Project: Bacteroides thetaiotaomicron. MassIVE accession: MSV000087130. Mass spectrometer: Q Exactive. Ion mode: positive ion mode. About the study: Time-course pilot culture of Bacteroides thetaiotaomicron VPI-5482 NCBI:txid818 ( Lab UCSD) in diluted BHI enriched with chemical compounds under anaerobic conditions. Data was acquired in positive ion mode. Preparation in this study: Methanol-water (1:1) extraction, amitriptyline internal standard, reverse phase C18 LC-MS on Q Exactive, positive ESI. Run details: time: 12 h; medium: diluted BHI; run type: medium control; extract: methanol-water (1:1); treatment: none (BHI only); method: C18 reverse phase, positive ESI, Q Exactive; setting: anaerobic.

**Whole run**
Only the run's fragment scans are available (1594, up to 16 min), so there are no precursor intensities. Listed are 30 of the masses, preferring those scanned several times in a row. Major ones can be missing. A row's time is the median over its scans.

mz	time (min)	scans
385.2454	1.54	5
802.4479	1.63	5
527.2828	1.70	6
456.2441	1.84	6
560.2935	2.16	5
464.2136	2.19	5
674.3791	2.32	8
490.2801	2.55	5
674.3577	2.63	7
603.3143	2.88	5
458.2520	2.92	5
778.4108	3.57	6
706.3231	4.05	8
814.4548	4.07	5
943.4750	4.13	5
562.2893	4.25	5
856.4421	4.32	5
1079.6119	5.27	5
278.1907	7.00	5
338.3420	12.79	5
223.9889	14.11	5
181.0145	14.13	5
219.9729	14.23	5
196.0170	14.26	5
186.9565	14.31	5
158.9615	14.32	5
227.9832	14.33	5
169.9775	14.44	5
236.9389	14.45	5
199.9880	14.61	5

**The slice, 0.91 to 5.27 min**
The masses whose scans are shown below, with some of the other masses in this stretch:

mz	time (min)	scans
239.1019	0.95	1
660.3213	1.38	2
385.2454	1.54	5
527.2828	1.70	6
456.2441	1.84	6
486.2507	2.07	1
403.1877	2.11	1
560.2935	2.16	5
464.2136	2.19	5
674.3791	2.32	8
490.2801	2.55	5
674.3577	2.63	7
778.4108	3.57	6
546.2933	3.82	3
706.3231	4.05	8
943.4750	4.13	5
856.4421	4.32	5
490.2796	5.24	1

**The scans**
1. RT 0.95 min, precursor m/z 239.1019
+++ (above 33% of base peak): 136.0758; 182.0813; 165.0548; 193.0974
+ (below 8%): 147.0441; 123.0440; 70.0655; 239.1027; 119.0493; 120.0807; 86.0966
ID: C11H14N2O4, seen as [M+H]+. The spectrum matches Gly-Tyr, NCC(O)=NC(Cc1ccc(O)cc1)C(=O)O (MSI level 2).
Peak formulas, by exact mass: 119.0493 C8H7O+ loss of C3H8N2O3 | 123.0440 C7H7O2+ loss of C4H8N2O2 | 136.0758 C8H10NO+ tyrosine immonium | 147.0441 C9H7O2+ loss of C2H8N2O2 | 165.0548 C9H9O3+ (*C(Cc1ccc(O)cc1)C(=O)O) | 182.0813 C9H12NO3+ loss of C2H3NO | 193.0974 C10H13N2O2+ loss of CH2O2 | 239.1027 precursor

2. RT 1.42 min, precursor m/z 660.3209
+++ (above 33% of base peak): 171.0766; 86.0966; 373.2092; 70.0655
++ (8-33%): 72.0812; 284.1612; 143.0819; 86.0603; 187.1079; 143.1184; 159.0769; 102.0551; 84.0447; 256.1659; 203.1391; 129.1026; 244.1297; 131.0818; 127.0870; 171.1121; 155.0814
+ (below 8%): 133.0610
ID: Likely formula C27H45N7O12 ([M+H]+, ion C27H46N7O12+). A better scan would help confirm this.
Peak formulas, by exact mass: 70.0655 C4H8N+ | 72.0812 C4H10N+ | 84.0447 C4H6NO+ | 86.0603 C4H8NO+ | 86.0966 C5H12N+ | 102.0551 C4H8NO2+ | 127.0870 C6H11N2O+ | 129.1026 C6H13N2O+ | 131.0818 C5H11N2O2+ | 133.0610 C4H9N2O3+ | 143.0819 C6H11N2O2+ | 143.1184 C7H15N2O+ | 155.0814 C7H11N2O2+ | 159.0769 C6H11N2O3+ | 171.0766 C7H11N2O3+ | 171.1121 C8H15N2O2+ | 187.1079 C8H15N2O3+ | 203.1391 C9H19N2O3+ | 244.1297 C10H18N3O4+ | 256.1659 C12H22N3O3+ | 373.2092 C16H29N4O6+

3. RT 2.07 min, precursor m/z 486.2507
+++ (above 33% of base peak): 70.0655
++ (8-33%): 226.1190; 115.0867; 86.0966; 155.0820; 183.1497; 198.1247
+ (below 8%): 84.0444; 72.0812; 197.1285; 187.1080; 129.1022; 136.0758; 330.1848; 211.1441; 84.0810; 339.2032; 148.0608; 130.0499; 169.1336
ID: By mass alone: 155.0820 C7H11N2O2+, 136.0758 C8H10NO+, 129.1022 C6H13N2O+, 115.0867 C5H11N2O+, 86.0966 C5H12N+, 84.0810 C5H10N+, 84.0444 C4H6NO+, 72.0812 C4H10N+, 70.0655 C4H8N+. Candidate ion formulas, none certain: C28H32N5O3+ 0.14.

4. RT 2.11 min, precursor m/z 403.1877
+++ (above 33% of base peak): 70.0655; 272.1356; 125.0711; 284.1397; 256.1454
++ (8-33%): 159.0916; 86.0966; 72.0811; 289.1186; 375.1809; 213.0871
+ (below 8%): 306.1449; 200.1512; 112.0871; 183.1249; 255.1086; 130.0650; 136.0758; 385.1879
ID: By mass alone: 159.0916 C10H11N2+, 125.0711 C6H9N2O+, 112.0871 C5H10N3+, 86.0966 C5H12N+, 72.0811 C4H10N+, 70.0655 C4H8N+.

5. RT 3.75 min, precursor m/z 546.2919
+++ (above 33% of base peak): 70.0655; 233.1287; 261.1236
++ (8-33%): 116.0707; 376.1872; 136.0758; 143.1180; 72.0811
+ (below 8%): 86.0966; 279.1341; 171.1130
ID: Tentatively CC(N)C(=O)NC(C(=O)N1CCCC1C(=O)NC(Cc1ccc(O)cc1)C(=O)N1CCCC1C(=O)O)C(C)C or a related isomer (C27H39N5O7, [M+H]+). Class: Polypeptides.
Peak formulas, by exact mass: 70.0655 C4H8N+ | 72.0811 C4H10N+ | 86.0966 C5H12N+ | 116.0707 C5H10NO2+ | 136.0758 C8H10NO+ | 143.1180 C7H15N2O+ | 171.1130 C8H15N2O2+ | 233.1287 C13H17N2O2+ | 261.1236 C14H17N2O3+ | 279.1341 C14H19N2O4+ | 376.1872 C19H26N3O5+ loss of C8H14N2O2

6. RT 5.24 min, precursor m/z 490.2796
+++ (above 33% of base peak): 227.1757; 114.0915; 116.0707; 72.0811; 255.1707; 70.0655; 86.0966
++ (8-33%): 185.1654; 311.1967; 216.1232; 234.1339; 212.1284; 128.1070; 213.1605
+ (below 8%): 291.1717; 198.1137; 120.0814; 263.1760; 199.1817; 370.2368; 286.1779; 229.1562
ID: By mass alone: 128.1070 C7H14NO+, 120.0814 C8H10N+, 116.0707 C5H10NO2+, 114.0915 C6H12NO+, 86.0966 C5H12N+, 72.0811 C4H10N+, 70.0655 C4H8N+.

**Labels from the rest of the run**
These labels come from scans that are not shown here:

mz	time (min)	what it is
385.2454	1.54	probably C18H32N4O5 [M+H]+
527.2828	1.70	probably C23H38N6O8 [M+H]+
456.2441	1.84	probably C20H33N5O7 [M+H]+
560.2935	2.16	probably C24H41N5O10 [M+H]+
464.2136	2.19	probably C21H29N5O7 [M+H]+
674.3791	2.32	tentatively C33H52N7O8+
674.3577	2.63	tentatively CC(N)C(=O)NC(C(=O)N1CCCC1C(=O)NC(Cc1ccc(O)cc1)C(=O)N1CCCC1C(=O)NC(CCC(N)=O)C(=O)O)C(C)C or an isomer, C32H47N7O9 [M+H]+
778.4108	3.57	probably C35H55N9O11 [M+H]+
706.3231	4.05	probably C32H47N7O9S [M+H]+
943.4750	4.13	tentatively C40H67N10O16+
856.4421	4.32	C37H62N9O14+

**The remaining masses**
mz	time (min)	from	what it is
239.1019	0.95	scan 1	putatively Gly-Tyr, C11H14N2O4 [M+H]+
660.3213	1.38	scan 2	probably C27H45N7O12 [M+H]+
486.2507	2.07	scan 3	unlabelled
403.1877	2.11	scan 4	unlabelled
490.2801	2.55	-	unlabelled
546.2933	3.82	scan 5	tentatively CC(N)C(=O)NC(C(=O)N1CCCC1C(=O)NC(Cc1ccc(O)cc1)C(=O)N1CCCC1C(=O)O)C(C)C or an isomer, C27H39N5O7 [M+H]+
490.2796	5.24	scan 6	unlabelled